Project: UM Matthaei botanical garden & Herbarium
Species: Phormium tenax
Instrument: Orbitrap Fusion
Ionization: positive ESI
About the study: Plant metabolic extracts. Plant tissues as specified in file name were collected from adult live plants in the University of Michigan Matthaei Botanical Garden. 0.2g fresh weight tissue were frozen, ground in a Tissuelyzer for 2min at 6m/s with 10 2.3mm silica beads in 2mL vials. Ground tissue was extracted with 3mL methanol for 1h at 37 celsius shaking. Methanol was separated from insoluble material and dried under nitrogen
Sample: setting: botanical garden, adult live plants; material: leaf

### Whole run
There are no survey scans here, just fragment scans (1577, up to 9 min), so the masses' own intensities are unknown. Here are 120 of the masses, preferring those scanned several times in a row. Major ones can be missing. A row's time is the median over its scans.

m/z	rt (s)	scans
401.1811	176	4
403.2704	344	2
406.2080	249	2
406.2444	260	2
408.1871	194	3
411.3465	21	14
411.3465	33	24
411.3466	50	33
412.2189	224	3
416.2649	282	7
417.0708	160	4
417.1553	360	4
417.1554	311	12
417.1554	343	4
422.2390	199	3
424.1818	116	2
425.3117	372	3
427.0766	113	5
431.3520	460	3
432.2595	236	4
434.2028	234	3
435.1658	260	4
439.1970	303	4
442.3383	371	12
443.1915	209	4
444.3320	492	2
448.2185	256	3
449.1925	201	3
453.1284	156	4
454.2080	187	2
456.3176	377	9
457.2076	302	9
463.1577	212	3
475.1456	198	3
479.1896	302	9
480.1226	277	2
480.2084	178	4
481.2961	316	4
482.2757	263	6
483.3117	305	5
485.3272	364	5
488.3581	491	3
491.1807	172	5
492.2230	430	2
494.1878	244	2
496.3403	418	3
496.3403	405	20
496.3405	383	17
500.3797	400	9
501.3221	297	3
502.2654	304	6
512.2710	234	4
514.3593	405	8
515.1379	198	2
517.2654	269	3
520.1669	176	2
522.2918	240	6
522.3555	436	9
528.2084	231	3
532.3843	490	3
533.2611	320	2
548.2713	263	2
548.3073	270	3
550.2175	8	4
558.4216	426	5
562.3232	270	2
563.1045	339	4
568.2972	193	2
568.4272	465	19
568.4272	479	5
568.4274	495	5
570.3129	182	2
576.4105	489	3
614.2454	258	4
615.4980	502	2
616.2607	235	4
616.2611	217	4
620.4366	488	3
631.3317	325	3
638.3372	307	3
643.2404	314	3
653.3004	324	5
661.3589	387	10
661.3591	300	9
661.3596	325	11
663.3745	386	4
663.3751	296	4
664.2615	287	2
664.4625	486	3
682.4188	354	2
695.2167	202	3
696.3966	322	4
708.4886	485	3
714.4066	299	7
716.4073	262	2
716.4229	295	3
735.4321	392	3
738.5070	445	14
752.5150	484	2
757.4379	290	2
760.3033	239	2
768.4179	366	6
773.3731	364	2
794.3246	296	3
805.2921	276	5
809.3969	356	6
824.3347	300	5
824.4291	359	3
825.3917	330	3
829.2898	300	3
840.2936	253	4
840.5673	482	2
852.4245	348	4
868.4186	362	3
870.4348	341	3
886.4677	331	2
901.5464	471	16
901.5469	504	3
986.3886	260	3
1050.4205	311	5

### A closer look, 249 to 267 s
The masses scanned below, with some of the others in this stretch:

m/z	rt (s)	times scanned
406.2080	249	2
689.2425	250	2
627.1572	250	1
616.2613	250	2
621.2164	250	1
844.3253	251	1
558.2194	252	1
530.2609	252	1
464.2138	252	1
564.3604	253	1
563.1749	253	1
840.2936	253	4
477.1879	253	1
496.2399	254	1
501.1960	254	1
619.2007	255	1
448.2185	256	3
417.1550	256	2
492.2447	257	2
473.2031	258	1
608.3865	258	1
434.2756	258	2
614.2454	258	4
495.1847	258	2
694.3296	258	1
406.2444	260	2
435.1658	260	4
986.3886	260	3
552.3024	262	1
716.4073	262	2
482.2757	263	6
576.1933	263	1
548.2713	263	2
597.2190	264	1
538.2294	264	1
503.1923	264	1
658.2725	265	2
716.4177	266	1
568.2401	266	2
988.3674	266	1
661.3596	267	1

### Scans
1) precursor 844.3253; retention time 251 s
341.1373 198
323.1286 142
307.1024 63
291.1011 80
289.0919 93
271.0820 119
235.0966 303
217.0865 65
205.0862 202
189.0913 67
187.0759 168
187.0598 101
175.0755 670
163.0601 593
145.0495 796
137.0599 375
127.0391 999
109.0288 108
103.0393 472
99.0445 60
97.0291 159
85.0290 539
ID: Best ion formula, uncertain: C38H54NO20+.
Peak formulas, by exact mass: m/z 85.0290 C4H5O2+ | m/z 97.0291 C5H5O2+ | m/z 99.0445 C5H7O2+ | m/z 103.0393 C4H7O3+ | m/z 109.0288 C6H5O2+ | m/z 127.0391 C6H7O3+ | m/z 137.0599 C8H9O2+ | m/z 145.0495 C6H9O4+ | m/z 163.0601 C6H11O5+ | m/z 175.0755 C11H11O2+ | m/z 187.0598 C8H11O5+ | m/z 187.0759 C12H11O2+ | m/z 189.0913 C12H13O2+ | m/z 205.0862 C12H13O3+ | m/z 217.0865 C13H13O3+ | m/z 235.0966 C13H15O4+ | m/z 271.0820 C12H15O7+ | m/z 289.0919 C12H17O8+ | m/z 291.1011 C19H15O3+ | m/z 307.1024 C12H19O9+ | m/z 323.1286 C20H19O4+ | m/z 341.1373 C20H21O5+

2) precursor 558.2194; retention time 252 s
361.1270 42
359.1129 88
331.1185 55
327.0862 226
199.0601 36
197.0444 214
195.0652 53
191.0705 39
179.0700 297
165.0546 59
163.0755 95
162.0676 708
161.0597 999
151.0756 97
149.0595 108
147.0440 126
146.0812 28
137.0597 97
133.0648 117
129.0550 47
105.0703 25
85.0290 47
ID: Ion C25H36NO13+, likely [M+NH4]+ of C25H32O13; structure open.
Peak formulas, by exact mass: m/z 85.0290 C4H5O2+ | m/z 129.0550 C6H9O3+ | m/z 133.0648 C9H9O+ | m/z 137.0597 C8H9O2+ | m/z 147.0440 C9H7O2+ | m/z 149.0595 C9H9O2+ | m/z 151.0756 C9H11O2+ | m/z 161.0597 C10H9O2+ | m/z 162.0676 C10H10O2+• | m/z 163.0755 C10H11O2+ | m/z 165.0546 C9H9O3+ | m/z 179.0700 C10H11O3+ | m/z 195.0652 C10H11O4+ | m/z 197.0444 C9H9O5+ | m/z 331.1185 C18H19O6+ | m/z 361.1270 C19H21O7+

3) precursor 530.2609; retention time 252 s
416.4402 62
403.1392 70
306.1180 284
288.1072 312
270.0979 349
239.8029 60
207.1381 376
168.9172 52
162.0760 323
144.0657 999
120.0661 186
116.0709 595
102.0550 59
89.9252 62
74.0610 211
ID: Ranked ion formulas (unconfirmed): C25H40NO11+ 0.88. If C25H40NO11+: assigned ions: 306.1180 C12H20NO8+, 288.1072 C12H18NO7+, 270.0979 C12H16NO6+, 207.1381 C13H19O2+, 162.0760 C6H12NO4+. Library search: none.

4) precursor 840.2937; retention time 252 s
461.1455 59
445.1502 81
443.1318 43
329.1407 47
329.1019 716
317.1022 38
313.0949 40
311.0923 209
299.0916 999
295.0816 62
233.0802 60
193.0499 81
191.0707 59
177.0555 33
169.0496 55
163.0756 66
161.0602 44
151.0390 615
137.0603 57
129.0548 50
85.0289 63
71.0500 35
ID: Ion C38H50NO20+, likely [M+NH4]+ of C38H46O20; structure open.
Peak formulas, by exact mass: m/z 85.0289 C4H5O2+ | m/z 129.0548 C6H9O3+ | m/z 137.0603 C8H9O2+ | m/z 151.0390 C8H7O3+ | m/z 161.0602 C10H9O2+ | m/z 163.0756 C10H11O2+ | m/z 169.0496 C8H9O4+ | m/z 191.0707 C11H11O3+ | m/z 193.0499 C10H9O4+ | m/z 233.0802 C13H13O4+ | m/z 295.0816 C14H15O7+ | m/z 299.0916 C17H15O5+ | m/z 311.0923 C18H15O5+ | m/z 329.1019 C18H17O6+ | m/z 445.1502 C23H25O9+ | m/z 461.1455 C23H25O10+

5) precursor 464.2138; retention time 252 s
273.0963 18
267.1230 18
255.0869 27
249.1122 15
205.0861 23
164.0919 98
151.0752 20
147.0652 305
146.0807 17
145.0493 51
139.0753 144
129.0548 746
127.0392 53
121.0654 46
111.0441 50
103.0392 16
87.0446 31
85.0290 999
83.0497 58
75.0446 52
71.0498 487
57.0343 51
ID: Ion C20H34NO11+, likely [M+NH4]+ of C20H30O11; structure open. Class: Organooxygen compounds.
Peak formulas, by exact mass: m/z 57.0343 C3H5O+ | m/z 71.0498 C4H7O+ | m/z 75.0446 C3H7O2+ | m/z 83.0497 C5H7O+ | m/z 85.0290 C4H5O2+ | m/z 111.0441 C6H7O2+ | m/z 121.0654 C8H9O+ | m/z 127.0392 C6H7O3+ | m/z 129.0548 C6H9O3+ | m/z 139.0753 C8H11O2+ | m/z 145.0493 C6H9O4+ | m/z 147.0652 C6H11O4+ | m/z 164.0919 C6H14NO4+
Candidates for C20H30O11 [M+NH4]+, with the chance of each: crosatoside B, CC1OC(OC2C(OCCc3ccc(O)cc3)OC(CO)C(O)C2O)C(O)C(O)C1O 0.08 | CC1OC(OCC2OC(Oc3ccc(CCO)cc3)C(O)C(O)C2O)C(O)C(O)C1O 0.07 | CC1OC(OCC2OC(OCCc3ccc(O)cc3)C(O)C(O)C2O)C(O)C(O)C1O 0.05 | none of these 0.80

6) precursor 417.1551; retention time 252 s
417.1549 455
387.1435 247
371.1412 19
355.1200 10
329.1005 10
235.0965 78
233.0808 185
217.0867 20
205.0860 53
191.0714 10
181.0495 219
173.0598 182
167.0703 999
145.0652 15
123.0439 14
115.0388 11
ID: Composition C22H25O8+; not identified further. Class: Furanoid lignans.
Peak formulas, by exact mass: m/z 167.0703 C9H11O3+ | m/z 173.0598 C11H9O2+ | m/z 181.0495 C9H9O4+ | m/z 205.0860 C12H13O3+ | m/z 233.0808 C13H13O4+ | m/z 235.0965 C13H15O4+ | m/z 387.1435 C21H23O7+ loss of CH2O | m/z 417.1549 C22H25O8+ (precursor)

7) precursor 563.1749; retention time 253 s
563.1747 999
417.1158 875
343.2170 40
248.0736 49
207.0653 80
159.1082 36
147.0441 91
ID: Appears at about the same time as scan 2, and together they fit one molecule, C25H32O13, as [M+NH4]+ there and [M+Na]+ here. The ion is then C25H32NaO13+.
Peak formulas, by exact mass: m/z 147.0441 C9H7O2+ | m/z 207.0653 C11H11O4+ | m/z 417.1158 C19H22NaO9+ | m/z 563.1747 C25H32NaO13+ (precursor)

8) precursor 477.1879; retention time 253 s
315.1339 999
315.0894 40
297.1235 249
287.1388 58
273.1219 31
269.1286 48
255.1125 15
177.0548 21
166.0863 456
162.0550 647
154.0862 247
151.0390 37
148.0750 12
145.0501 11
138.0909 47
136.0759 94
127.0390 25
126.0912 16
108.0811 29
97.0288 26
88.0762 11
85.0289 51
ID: Neutral losses: C6H10O5 to 315.1339, C6H12O6 to 297.1235. Ranked ion formulas (unconfirmed): C23H29N2O9+ 0.71. If C23H29N2O9+: fragments: 315.1339 C17H19N2O4+, 297.1235 C17H17N2O3+, 287.1388 C16H19N2O3+, 269.1286 C16H17N2O2+, 166.0863 C9H12NO2+, 162.0550 C9H8NO2+, 154.0862 C8H12NO2+, 138.0909 C8H12NO+, 136.0759 C8H10NO+, 85.0289 C4H5O2+. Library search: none.

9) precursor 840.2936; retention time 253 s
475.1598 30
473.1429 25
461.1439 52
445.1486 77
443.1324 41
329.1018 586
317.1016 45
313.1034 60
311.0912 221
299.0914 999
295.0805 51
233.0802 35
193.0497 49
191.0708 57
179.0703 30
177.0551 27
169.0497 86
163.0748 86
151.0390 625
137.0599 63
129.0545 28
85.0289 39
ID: Ion C38H50NO20+, likely [M+NH4]+ of C38H46O20; structure open.
Peak formulas, by exact mass: m/z 137.0599 C8H9O2+ | m/z 151.0390 C8H7O3+ | m/z 163.0748 C10H11O2+ | m/z 169.0497 C8H9O4+ | m/z 191.0708 C11H11O3+ | m/z 193.0497 C10H9O4+ | m/z 295.0805 C14H15O7+ | m/z 299.0914 C17H15O5+ | m/z 311.0912 C18H15O5+ | m/z 317.1016 C17H17O6+ | m/z 329.1018 C18H17O6+ | m/z 443.1324 C23H23O9+ | m/z 445.1486 C23H25O9+ | m/z 461.1439 C23H25O10+

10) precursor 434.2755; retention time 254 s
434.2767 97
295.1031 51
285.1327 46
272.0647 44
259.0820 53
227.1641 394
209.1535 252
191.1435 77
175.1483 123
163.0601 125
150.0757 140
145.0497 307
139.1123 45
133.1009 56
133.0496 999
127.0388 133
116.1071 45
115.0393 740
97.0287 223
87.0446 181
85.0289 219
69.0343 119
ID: Ion C21H40NO8+, likely [M+NH4]+ of C21H36O8; structure open. A better scan would help confirm this.
Peak formulas, by exact mass: m/z 69.0343 C4H5O+ | m/z 85.0289 C4H5O2+ | m/z 87.0446 C4H7O2+ | m/z 97.0287 C5H5O2+ | m/z 115.0393 C5H7O3+ | m/z 127.0388 C6H7O3+ | m/z 133.0496 C5H9O4+ | m/z 133.1009 C10H13+ | m/z 139.1123 C9H15O+ | m/z 145.0497 C6H9O4+ | m/z 150.0757 C5H12NO4+ | m/z 163.0601 C6H11O5+ | m/z 175.1483 C13H19+ | m/z 191.1435 C13H19O+ | m/z 209.1535 C13H21O2+ | m/z 227.1641 C13H23O3+ | m/z 434.2767 C21H40NO8+ (precursor)

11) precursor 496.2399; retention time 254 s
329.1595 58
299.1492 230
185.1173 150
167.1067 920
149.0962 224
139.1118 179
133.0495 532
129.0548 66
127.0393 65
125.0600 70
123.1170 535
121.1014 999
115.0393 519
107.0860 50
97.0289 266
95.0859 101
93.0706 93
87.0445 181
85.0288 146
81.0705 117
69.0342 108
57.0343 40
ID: Ion C21H38NO12+, likely [M+NH4]+ of C21H34O12; structure open.
Peak formulas, by exact mass: m/z 69.0342 C4H5O+ | m/z 81.0705 C6H9+ | m/z 85.0288 C4H5O2+ | m/z 87.0445 C4H7O2+ | m/z 93.0706 C7H9+ | m/z 95.0859 C7H11+ | m/z 97.0289 C5H5O2+ | m/z 107.0860 C8H11+ | m/z 115.0393 C5H7O3+ | m/z 121.1014 C9H13+ | m/z 123.1170 C9H15+ | m/z 125.0600 C7H9O2+ | m/z 127.0393 C6H7O3+ | m/z 129.0548 C6H9O3+ | m/z 133.0495 C5H9O4+ | m/z 139.1118 C9H15O+ | m/z 149.0962 C10H13O+ | m/z 167.1067 C10H15O2+ | m/z 185.1173 C10H17O3+ | m/z 299.1492 C15H23O6+ | m/z 329.1595 C16H25O7+

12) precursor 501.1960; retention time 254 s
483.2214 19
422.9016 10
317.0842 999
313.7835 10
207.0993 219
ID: Elutes with scan 11, and the two masses fit one molecule, C21H34O12, as [M+NH4]+ there and [M+Na]+ here. Going by this scan only: Ranked ion formulas (unconfirmed): C21H34NaO12+ 0.25. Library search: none.

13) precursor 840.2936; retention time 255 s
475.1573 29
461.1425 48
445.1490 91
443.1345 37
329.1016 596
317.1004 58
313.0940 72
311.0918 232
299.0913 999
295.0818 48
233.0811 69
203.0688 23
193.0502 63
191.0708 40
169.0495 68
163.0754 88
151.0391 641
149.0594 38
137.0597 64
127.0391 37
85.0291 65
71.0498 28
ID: Ion C38H50NO20+, likely [M+NH4]+ of C38H46O20; structure open.
Peak formulas, by exact mass: m/z 85.0291 C4H5O2+ | m/z 137.0597 C8H9O2+ | m/z 151.0391 C8H7O3+ | m/z 163.0754 C10H11O2+ | m/z 169.0495 C8H9O4+ | m/z 191.0708 C11H11O3+ | m/z 193.0502 C10H9O4+ | m/z 233.0811 C13H13O4+ | m/z 295.0818 C14H15O7+ | m/z 299.0913 C17H15O5+ | m/z 311.0918 C18H15O5+ | m/z 329.1016 C18H17O6+ | m/z 445.1490 C23H25O9+

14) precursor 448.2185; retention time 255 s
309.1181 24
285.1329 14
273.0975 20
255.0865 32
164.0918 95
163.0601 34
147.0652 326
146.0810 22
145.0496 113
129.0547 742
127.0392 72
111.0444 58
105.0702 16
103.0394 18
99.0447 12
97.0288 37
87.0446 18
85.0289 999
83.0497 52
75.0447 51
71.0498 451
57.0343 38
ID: [M+NH4]+ of C20H30O10; a weak lead is CC1OC(OC2C(O)C(CO)OC(OCCc3ccccc3)C2O)C(O)C(O)C1O or something close to it. Class: Organooxygen compounds.
Peak formulas, by exact mass: m/z 71.0498 C4H7O+ | m/z 75.0447 C3H7O2+ | m/z 83.0497 C5H7O+ | m/z 85.0289 C4H5O2+ | m/z 111.0444 C6H7O2+ | m/z 127.0392 C6H7O3+ | m/z 129.0547 C6H9O3+ | m/z 145.0496 C6H9O4+ | m/z 147.0652 C6H11O4+ | m/z 164.0918 C6H14NO4+

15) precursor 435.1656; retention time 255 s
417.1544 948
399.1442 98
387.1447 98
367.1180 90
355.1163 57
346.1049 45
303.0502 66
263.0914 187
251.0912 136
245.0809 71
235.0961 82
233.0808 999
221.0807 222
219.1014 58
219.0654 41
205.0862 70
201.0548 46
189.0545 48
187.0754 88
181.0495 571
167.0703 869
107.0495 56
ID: Composition C22H27O9+; not identified further. Class: Furanoid lignans.
Peak formulas, by exact mass: m/z 107.0495 C7H7O+ | m/z 167.0703 C9H11O3+ | m/z 181.0495 C9H9O4+ | m/z 187.0754 C12H11O2+ | m/z 189.0545 C11H9O3+ | m/z 201.0548 C12H9O3+ | m/z 205.0862 C12H13O3+ | m/z 219.0654 C12H11O4+ | m/z 219.1014 C13H15O3+ | m/z 221.0807 C12H13O4+ | m/z 233.0808 C13H13O4+ | m/z 235.0961 C13H15O4+ | m/z 245.0809 C14H13O4+ | m/z 251.0912 C13H15O5+ | m/z 263.0914 C14H15O5+ | m/z 303.0502 C15H11O7+ | m/z 367.1180 C21H19O6+ | m/z 387.1447 C21H23O7+ loss of CH4O2 | m/z 399.1442 C22H23O7+ loss of 2 H2O | m/z 417.1544 C22H25O8+ loss of H2O

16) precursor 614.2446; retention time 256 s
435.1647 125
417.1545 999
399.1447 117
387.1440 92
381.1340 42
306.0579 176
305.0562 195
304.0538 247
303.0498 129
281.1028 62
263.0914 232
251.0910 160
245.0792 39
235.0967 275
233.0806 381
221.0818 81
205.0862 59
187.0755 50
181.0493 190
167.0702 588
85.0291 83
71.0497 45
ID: Ion C28H40NO14+, likely [M+NH4]+ of C28H36O14; structure open. Class: Lignan glycosides.
Peak formulas, by exact mass: m/z 71.0497 C4H7O+ | m/z 85.0291 C4H5O2+ | m/z 167.0702 C9H11O3+ | m/z 181.0493 C9H9O4+ | m/z 187.0755 C12H11O2+ | m/z 205.0862 C12H13O3+ | m/z 221.0818 C12H13O4+ | m/z 233.0806 C13H13O4+ | m/z 235.0967 C13H15O4+ | m/z 251.0910 C13H15O5+ | m/z 263.0914 C14H15O5+ | m/z 281.1028 C14H17O6+ | m/z 303.0498 C15H11O7+ | m/z 306.0579 C11H14O10+• | m/z 387.1440 C21H23O7+ | m/z 417.1545 C22H25O8+ | m/z 435.1647 C22H27O9+
Candidates for C28H36O14 [M+NH4]+, with the chance of each: COc1cc(C2OCC(C(=O)c3c(OC)cc(OC4OC(CO)C(O)C(O)C4O)cc3OC)C2CO)cc(OC)c1O 0.06 | COc1cc(C2OC(C(=O)c3cc(OC)c(OC4OC(CO)C(O)C(O)C4O)c(OC)c3)CC2CO)cc(OC)c1O 0.06 | COc1cc(C2OCC3(OC4OC(CO)C(O)C(O)C4O)C(c4cc(OC)c(O)c(OC)c4)OCC23)cc(OC)c1O 0.05 | none of these 0.83

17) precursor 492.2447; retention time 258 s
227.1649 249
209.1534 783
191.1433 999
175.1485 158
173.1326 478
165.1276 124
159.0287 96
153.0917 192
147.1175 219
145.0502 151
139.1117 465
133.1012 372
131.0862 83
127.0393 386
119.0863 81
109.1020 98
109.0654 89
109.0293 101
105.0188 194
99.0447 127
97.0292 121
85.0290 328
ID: Ion C22H38NO11+, likely [M+NH4]+ of C22H34O11; structure open.
Peak formulas, by exact mass: m/z 85.0290 C4H5O2+ | m/z 97.0292 C5H5O2+ | m/z 99.0447 C5H7O2+ | m/z 105.0188 C3H5O4+ | m/z 109.0293 C6H5O2+ | m/z 109.0654 C7H9O+ | m/z 109.1020 C8H13+ | m/z 119.0863 C9H11+ | m/z 127.0393 C6H7O3+ | m/z 131.0862 C10H11+ | m/z 133.1012 C10H13+ | m/z 139.1117 C9H15O+ | m/z 145.0502 C6H9O4+ | m/z 147.1175 C11H15+ | m/z 153.0917 C9H13O2+ | m/z 159.0287 C6H7O5+ | m/z 165.1276 C11H17O+ | m/z 173.1326 C13H17+ | m/z 175.1485 C13H19+ | m/z 191.1433 C13H19O+ | m/z 209.1534 C13H21O2+ | m/z 227.1649 C13H23O3+

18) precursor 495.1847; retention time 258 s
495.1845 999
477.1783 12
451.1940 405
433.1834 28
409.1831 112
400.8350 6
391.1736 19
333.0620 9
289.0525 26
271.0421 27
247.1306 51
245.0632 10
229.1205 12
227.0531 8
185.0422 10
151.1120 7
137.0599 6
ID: Ion C22H32NaO11+, likely [M+Na]+ of C22H32O11; structure open.
Peak formulas, by exact mass: m/z 247.1306 C13H20NaO3+ | m/z 271.0421 C9H12NaO8+ | m/z 289.0525 C9H14NaO9+ | m/z 391.1736 C19H28NaO7+ | m/z 409.1831 C19H30NaO8+ loss of C3H2O3 | m/z 433.1834 C21H30NaO8+ loss of CH2O3 | m/z 451.1940 C21H32NaO9+ loss of CO2 | m/z 495.1845 C22H32NaO11+ (precursor)

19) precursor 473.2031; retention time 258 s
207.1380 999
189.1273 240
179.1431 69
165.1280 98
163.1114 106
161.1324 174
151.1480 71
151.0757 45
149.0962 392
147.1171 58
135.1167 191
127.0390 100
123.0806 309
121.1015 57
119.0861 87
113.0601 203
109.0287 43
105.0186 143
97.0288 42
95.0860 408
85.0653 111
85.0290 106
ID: Appears at about the same time as scan 18, and the two masses fit one molecule, C22H32O11, as [M+Na]+ there and [M+H]+ here. That would make the ion C22H33O11+.
Peak formulas, by exact mass: m/z 85.0290 C4H5O2+ | m/z 85.0653 C5H9O+ | m/z 95.0860 C7H11+ | m/z 97.0288 C5H5O2+ | m/z 105.0186 C3H5O4+ | m/z 109.0287 C6H5O2+ | m/z 113.0601 C6H9O2+ | m/z 119.0861 C9H11+ | m/z 121.1015 C9H13+ | m/z 123.0806 C8H11O+ | m/z 127.0390 C6H7O3+ | m/z 135.1167 C10H15+ | m/z 147.1171 C11H15+ | m/z 149.0962 C10H13O+ | m/z 151.0757 C9H11O2+ | m/z 151.1480 C11H19+ | m/z 161.1324 C12H17+ | m/z 163.1114 C11H15O+ | m/z 165.1280 C11H17O+ | m/z 179.1431 C12H19O+ | m/z 189.1273 C13H17O+ | m/z 207.1380 C13H19O2+

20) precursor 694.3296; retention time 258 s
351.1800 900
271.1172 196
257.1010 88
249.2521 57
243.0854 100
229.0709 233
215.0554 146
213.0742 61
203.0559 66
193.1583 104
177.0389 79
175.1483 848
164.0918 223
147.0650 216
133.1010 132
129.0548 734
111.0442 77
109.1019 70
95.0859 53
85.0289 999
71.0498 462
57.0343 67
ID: Composition C31H52NO16+; not identified further.
Peak formulas, by exact mass: m/z 57.0343 C3H5O+ | m/z 71.0498 C4H7O+ | m/z 85.0289 C4H5O2+ | m/z 95.0859 C7H11+ | m/z 109.1019 C8H13+ | m/z 111.0442 C6H7O2+ | m/z 129.0548 C6H9O3+ | m/z 133.1010 C10H13+ | m/z 147.0650 C6H11O4+ | m/z 164.0918 C6H14NO4+ | m/z 175.1483 C13H19+ | m/z 177.0389 C6H9O6+ | m/z 193.1583 C13H21O+ | m/z 203.0559 C8H11O6+ | m/z 215.0554 C9H11O6+ | m/z 229.0709 C10H13O6+ | m/z 271.1172 C13H19O6+ | m/z 351.1800 C19H27O6+

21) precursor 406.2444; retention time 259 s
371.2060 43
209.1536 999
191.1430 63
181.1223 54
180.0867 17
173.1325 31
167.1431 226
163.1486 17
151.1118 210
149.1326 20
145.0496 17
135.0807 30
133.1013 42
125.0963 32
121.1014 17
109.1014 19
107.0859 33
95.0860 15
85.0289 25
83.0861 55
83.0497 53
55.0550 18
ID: Ion C19H36NO8+, likely [M+NH4]+ of C19H32O8; structure open.
Peak formulas, by exact mass: m/z 83.0497 C5H7O+ | m/z 83.0861 C6H11+ | m/z 133.1013 C10H13+ | m/z 151.1118 C10H15O+ | m/z 167.1431 C11H19O+ | m/z 181.1223 C11H17O2+ | m/z 191.1430 C13H19O+ | m/z 209.1536 C13H21O2+ | m/z 371.2060 C19H31O7+ loss of H2O + NH3

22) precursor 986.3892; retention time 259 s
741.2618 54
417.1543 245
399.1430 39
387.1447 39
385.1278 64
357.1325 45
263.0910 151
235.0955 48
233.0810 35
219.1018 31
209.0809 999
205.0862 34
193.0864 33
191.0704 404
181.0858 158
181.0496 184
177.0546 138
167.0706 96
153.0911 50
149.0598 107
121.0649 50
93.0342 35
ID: Ion C45H64NO23+, likely [M+NH4]+ of C45H60O23; structure open. Class: Lignan glycosides.
Peak formulas, by exact mass: m/z 121.0649 C8H9O+ | m/z 149.0598 C9H9O2+ | m/z 153.0911 C9H13O2+ | m/z 167.0706 C9H11O3+ | m/z 177.0546 C10H9O3+ | m/z 181.0496 C9H9O4+ | m/z 181.0858 C10H13O3+ | m/z 191.0704 C11H11O3+ | m/z 209.0809 C11H13O4+ | m/z 263.0910 C14H15O5+ | m/z 357.1325 C20H21O6+ | m/z 385.1278 C21H21O7+ | m/z 417.1543 C22H25O8+ | m/z 741.2618 C34H45O18+

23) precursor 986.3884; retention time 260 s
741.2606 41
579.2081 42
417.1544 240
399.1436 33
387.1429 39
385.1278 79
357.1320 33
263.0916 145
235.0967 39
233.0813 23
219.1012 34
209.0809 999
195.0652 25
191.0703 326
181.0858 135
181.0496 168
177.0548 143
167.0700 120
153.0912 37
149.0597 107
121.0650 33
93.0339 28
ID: Ion C45H64NO23+, likely [M+NH4]+ of C45H60O23; structure open. Class: Lignan glycosides.
Peak formulas, by exact mass: m/z 149.0597 C9H9O2+ | m/z 167.0700 C9H11O3+ | m/z 177.0548 C10H9O3+ | m/z 181.0496 C9H9O4+ | m/z 181.0858 C10H13O3+ | m/z 191.0703 C11H11O3+ | m/z 209.0809 C11H13O4+ | m/z 263.0916 C14H15O5+ | m/z 385.1278 C21H21O7+ | m/z 417.1544 C22H25O8+ | m/z 579.2081 C28H35O13+ | m/z 741.2606 C34H45O18+

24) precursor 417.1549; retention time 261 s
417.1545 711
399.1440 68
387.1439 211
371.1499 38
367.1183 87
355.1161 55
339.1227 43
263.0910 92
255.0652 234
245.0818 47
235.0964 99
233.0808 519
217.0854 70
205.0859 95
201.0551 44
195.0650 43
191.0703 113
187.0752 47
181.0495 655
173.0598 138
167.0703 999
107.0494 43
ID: Composition C22H25O8+; not identified further.
Peak formulas, by exact mass: m/z 107.0494 C7H7O+ | m/z 167.0703 C9H11O3+ | m/z 173.0598 C11H9O2+ | m/z 181.0495 C9H9O4+ | m/z 187.0752 C12H11O2+ | m/z 191.0703 C11H11O3+ | m/z 195.0650 C10H11O4+ | m/z 201.0551 C12H9O3+ | m/z 205.0859 C12H13O3+ | m/z 217.0854 C13H13O3+ | m/z 233.0808 C13H13O4+ | m/z 235.0964 C13H15O4+ | m/z 245.0818 C14H13O4+ | m/z 255.0652 C15H11O4+ | m/z 263.0910 C14H15O5+ | m/z 339.1227 C20H19O5+ loss of C2H6O3 | m/z 367.1183 C21H19O6+ | m/z 387.1439 C21H23O7+ loss of CH2O | m/z 399.1440 C22H23O7+ loss of H2O | m/z 417.1545 C22H25O8+ (precursor)

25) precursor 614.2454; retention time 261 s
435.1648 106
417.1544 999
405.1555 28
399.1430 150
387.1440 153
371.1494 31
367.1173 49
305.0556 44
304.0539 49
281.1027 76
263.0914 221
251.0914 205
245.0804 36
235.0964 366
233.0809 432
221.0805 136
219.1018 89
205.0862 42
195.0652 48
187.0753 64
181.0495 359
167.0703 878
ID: Ion C28H40NO14+, likely [M+NH4]+ of C28H36O14; structure open. Class: Lignan glycosides.
Peak formulas, by exact mass: m/z 167.0703 C9H11O3+ | m/z 181.0495 C9H9O4+ | m/z 187.0753 C12H11O2+ | m/z 195.0652 C10H11O4+ | m/z 205.0862 C12H13O3+ | m/z 219.1018 C13H15O3+ | m/z 221.0805 C12H13O4+ | m/z 233.0809 C13H13O4+ | m/z 235.0964 C13H15O4+ | m/z 251.0914 C13H15O5+ | m/z 263.0914 C14H15O5+ | m/z 281.1027 C14H17O6+ | m/z 387.1440 C21H23O7+ | m/z 417.1544 C22H25O8+ | m/z 435.1648 C22H27O9+
Candidates for C28H36O14 [M+NH4]+, with the chance of each: COc1cc(C2OCC(C(=O)c3c(OC)cc(OC4OC(CO)C(O)C(O)C4O)cc3OC)C2CO)cc(OC)c1O 0.06 | COc1cc(C2OC(C(=O)c3cc(OC)c(OC4OC(CO)C(O)C(O)C4O)c(OC)c3)CC2CO)cc(OC)c1O 0.06 | COc1cc(C2OCC3(OC4OC(CO)C(O)C(O)C4O)C(c4cc(OC)c(O)c(OC)c4)OCC23)cc(OC)c1O 0.05 | none of these 0.83

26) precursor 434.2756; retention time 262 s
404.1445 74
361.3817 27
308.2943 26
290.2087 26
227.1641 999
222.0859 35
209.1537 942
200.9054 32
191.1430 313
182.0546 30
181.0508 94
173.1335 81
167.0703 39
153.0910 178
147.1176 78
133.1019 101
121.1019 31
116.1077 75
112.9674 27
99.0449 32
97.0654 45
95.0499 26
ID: Ion C21H40NO8+, likely [M+NH4]+ of C21H36O8; structure open.
Peak formulas, by exact mass: m/z 97.0654 C6H9O+ | m/z 133.1019 C10H13+ | m/z 147.1176 C11H15+ | m/z 153.0910 C9H13O2+ | m/z 173.1335 C13H17+ | m/z 191.1430 C13H19O+ | m/z 209.1537 C13H21O2+ | m/z 227.1641 C13H23O3+

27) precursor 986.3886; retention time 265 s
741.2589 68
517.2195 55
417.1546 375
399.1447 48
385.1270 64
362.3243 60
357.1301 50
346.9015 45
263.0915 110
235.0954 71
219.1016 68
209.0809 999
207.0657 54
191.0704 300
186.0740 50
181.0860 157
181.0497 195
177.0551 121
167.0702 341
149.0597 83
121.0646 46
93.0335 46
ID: Ion C45H64NO23+, likely [M+NH4]+ of C45H60O23; structure open. Class: Lignan glycosides.
Peak formulas, by exact mass: m/z 93.0335 C6H5O+ | m/z 121.0646 C8H9O+ | m/z 149.0597 C9H9O2+ | m/z 167.0702 C9H11O3+ | m/z 177.0551 C10H9O3+ | m/z 181.0497 C9H9O4+ | m/z 181.0860 C10H13O3+ | m/z 191.0704 C11H11O3+ | m/z 207.0657 C11H11O4+ | m/z 209.0809 C11H13O4+ | m/z 219.1016 C13H15O3+ | m/z 263.0915 C14H15O5+ | m/z 385.1270 C21H21O7+ | m/z 399.1447 C22H23O7+ | m/z 417.1546 C22H25O8+ | m/z 741.2589 C34H45O18+

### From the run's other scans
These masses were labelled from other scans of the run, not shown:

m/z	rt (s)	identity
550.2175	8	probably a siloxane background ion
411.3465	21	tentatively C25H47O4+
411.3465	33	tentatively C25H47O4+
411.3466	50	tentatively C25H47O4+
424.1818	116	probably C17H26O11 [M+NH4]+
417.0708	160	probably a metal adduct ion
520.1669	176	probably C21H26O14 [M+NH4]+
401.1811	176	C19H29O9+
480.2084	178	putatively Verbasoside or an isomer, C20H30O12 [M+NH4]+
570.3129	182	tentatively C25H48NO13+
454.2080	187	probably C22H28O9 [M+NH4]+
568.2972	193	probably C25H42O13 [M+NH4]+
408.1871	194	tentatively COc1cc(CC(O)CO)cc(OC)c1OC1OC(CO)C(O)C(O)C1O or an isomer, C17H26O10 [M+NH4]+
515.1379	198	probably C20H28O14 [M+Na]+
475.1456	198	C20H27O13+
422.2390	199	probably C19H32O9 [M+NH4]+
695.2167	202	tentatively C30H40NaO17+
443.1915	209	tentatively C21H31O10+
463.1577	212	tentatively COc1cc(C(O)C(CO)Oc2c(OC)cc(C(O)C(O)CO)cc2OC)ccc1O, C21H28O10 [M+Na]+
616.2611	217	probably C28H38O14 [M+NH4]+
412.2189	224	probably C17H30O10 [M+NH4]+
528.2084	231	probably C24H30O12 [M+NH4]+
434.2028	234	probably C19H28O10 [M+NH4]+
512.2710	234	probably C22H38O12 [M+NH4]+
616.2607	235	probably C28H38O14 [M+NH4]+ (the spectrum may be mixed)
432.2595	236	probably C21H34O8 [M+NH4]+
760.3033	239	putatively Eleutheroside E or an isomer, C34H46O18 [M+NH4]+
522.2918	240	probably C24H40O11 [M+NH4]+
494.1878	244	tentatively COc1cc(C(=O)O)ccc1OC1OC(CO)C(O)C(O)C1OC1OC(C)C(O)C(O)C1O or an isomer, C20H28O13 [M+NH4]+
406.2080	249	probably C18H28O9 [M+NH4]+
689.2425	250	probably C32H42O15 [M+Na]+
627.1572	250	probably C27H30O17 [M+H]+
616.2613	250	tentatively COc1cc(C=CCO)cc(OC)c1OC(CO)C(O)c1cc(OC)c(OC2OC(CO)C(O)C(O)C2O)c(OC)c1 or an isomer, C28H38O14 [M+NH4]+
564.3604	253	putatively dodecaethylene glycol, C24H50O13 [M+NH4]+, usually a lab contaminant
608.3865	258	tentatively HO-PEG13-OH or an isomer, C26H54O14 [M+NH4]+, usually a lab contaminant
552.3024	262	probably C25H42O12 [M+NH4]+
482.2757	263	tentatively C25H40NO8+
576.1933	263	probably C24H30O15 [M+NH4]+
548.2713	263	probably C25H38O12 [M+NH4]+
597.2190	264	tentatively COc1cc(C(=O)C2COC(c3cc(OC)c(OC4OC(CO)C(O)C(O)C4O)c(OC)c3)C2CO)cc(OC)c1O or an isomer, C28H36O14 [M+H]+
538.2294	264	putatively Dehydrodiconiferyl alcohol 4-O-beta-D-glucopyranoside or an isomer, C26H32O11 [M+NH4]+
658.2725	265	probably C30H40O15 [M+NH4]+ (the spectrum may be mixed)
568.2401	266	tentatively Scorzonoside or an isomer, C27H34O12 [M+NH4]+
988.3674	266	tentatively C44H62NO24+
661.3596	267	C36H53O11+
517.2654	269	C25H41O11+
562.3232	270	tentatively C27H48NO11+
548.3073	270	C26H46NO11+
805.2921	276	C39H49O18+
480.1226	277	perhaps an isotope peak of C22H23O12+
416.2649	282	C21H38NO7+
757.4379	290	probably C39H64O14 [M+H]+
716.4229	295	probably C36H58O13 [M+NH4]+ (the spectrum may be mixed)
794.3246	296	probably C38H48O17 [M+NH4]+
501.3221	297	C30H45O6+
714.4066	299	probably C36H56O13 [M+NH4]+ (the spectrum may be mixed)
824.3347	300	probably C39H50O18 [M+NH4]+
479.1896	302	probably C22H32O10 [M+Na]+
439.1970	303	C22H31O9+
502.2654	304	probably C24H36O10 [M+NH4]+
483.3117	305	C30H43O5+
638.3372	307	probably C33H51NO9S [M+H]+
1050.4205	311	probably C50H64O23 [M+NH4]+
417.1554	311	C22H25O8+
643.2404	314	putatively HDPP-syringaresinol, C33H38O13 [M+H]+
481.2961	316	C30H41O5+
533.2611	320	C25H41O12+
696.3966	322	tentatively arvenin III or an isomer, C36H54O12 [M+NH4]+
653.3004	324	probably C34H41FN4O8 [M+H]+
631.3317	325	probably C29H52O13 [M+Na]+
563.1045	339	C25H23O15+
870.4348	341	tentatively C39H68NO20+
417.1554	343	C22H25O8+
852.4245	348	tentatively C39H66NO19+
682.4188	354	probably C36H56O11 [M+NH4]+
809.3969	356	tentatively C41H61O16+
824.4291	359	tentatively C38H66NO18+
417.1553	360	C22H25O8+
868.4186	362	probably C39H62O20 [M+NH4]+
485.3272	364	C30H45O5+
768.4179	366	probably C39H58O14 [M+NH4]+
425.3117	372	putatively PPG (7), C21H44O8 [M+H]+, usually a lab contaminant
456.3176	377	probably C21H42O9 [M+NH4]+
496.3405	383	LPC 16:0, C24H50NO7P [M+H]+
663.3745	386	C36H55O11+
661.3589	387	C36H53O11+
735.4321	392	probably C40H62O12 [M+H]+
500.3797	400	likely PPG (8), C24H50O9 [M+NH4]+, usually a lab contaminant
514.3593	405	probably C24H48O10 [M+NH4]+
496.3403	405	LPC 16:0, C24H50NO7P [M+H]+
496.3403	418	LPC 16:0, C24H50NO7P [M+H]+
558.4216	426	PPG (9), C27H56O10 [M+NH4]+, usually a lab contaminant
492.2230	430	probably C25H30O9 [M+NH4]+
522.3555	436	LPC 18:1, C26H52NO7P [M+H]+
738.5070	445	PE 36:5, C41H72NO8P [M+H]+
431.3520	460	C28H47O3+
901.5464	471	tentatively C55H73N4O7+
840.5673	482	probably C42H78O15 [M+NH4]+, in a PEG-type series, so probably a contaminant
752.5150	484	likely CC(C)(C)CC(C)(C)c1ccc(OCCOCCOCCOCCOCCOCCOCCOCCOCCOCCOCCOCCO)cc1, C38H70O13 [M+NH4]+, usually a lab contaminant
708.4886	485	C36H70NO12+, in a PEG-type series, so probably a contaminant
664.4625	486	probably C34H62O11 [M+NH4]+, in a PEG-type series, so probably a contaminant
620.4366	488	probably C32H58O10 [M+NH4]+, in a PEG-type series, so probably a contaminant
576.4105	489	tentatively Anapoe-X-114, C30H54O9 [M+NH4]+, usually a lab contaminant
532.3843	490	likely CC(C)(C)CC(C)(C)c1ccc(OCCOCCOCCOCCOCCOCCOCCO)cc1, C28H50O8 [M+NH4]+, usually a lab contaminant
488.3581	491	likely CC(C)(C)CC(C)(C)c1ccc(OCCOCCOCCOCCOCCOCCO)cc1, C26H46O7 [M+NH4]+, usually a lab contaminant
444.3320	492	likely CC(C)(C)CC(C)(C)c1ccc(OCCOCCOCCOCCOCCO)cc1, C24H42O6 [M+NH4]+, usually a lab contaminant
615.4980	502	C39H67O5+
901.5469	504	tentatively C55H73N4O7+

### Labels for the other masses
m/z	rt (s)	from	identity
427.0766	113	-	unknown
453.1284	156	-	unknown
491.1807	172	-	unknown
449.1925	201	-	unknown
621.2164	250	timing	probably [M+Na]+ of the molecule that gives 616.2613 (C28H38O14)
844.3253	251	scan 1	tentatively C38H54NO20+
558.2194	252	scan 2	probably C25H32O13 [M+NH4]+
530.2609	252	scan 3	unknown
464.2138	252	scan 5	probably C20H30O11 [M+NH4]+
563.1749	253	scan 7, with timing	probably [M+Na]+ of the molecule that gives 558.2194 (C25H32O13)
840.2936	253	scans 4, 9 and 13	probably C38H46O20 [M+NH4]+
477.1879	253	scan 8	unknown
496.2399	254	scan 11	probably C21H34O12 [M+NH4]+
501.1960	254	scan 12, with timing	probably [M+Na]+ of the molecule that gives 496.2399 (C21H34O12)
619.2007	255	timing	probably [M+Na]+ of the molecule that gives 614.2454 (C28H36O14)
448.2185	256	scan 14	tentatively CC1OC(OC2C(O)C(CO)OC(OCCc3ccccc3)C2O)C(O)C(O)C1O or an isomer, C20H30O10 [M+NH4]+
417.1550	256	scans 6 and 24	C22H25O8+
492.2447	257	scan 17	probably C22H34O11 [M+NH4]+
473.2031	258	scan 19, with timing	probably [M+H]+ of the molecule that gives 495.1847 (C22H32O11)
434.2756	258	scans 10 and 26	probably C21H36O8 [M+NH4]+
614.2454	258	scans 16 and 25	probably C28H36O14 [M+NH4]+
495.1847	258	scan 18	probably C22H32O11 [M+Na]+
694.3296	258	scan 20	C31H52NO16+
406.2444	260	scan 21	probably C19H32O8 [M+NH4]+
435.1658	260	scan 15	C22H27O9+
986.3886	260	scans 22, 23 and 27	probably C45H60O23 [M+NH4]+
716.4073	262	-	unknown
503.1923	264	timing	probably [M+H-H2O]+ of the molecule that gives 538.2294 (C26H32O11)
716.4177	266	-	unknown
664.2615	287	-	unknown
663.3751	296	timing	probably [M+H-2H2O]+ of the molecule that gives 716.4229 (C36H58O13)
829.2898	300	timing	probably [M+Na]+ of the molecule that gives 824.3347 (C39H50O18)
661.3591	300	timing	probably [M+H-2H2O]+ of the molecule that gives 714.4066 (C36H56O13)
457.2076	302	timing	probably [M+H]+ of the molecule that gives 479.1896 (C22H32O10)
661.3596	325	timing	probably [M+H-H2O]+ of the molecule that gives 696.3966 (tentatively arvenin III or an isomer)
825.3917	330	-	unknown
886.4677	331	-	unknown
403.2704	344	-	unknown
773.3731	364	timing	probably [M+Na]+ of the molecule that gives 768.4179 (C39H58O14)
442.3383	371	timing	probably [M+NH4]+ of the molecule that gives 425.3117 (putatively PPG (7)), usually a lab contaminant
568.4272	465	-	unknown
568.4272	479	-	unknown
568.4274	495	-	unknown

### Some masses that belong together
- At 250 s, 2 masses probably come from one molecule, tentatively COc1cc(C=CCO)cc(OC)c1OC(CO)C(O)c1cc(OC)c(OC2OC(CO)C(O)C(O)C2O)c(OC)c1 or an isomer (C28H38O14): 616.2613 [M+NH4]+ and 621.2164 [M+Na]+.
- At 252 s, 2 masses probably come from one molecule, C25H32O13: 558.2194 [M+NH4]+ and 563.1749 [M+Na]+.
- At 254 s, 2 masses probably come from one molecule, C21H34O12: 496.2399 [M+NH4]+ and 501.1960 [M+Na]+.
- At 258 s, 2 masses probably come from one molecule, C28H36O14: 614.2454 [M+NH4]+ and 619.2007 [M+Na]+.
- At 258 s, 2 masses probably come from one molecule, C22H32O11: 495.1847 [M+Na]+ and 473.2031 [M+H]+.
- At 264 s, 2 masses probably come from one molecule, putatively Dehydrodiconiferyl alcohol 4-O-beta-D-glucopyranoside or an isomer (C26H32O11): 538.2294 [M+NH4]+ and 503.1923 [M+H-H2O]+.
- At 295 s, 2 masses probably come from one molecule, C36H58O13: 716.4229 [M+NH4]+ and 663.3751 [M+H-2H2O]+.
- At 299 s, 2 masses probably come from one molecule, C36H56O13: 714.4066 [M+NH4]+ and 661.3591 [M+H-2H2O]+.
- At 300 s, 2 masses probably come from one molecule, C39H50O18: 824.3347 [M+NH4]+ and 829.2898 [M+Na]+.
- At 302 s, 2 masses probably come from one molecule, C22H32O10: 479.1896 [M+Na]+ and 457.2076 [M+H]+.
- At 322 s, 2 masses probably come from one molecule, tentatively arvenin III or an isomer (C36H54O12): 696.3966 [M+NH4]+ and 661.3596 [M+H-H2O]+.
- At 366 s, 2 masses probably come from one molecule, C39H58O14: 768.4179 [M+NH4]+ and 773.3731 [M+Na]+.
- At 372 s, 2 masses probably come from one molecule, putatively PPG (7) (C21H44O8), usually a lab contaminant: 425.3117 [M+H]+ and 442.3383 [M+NH4]+.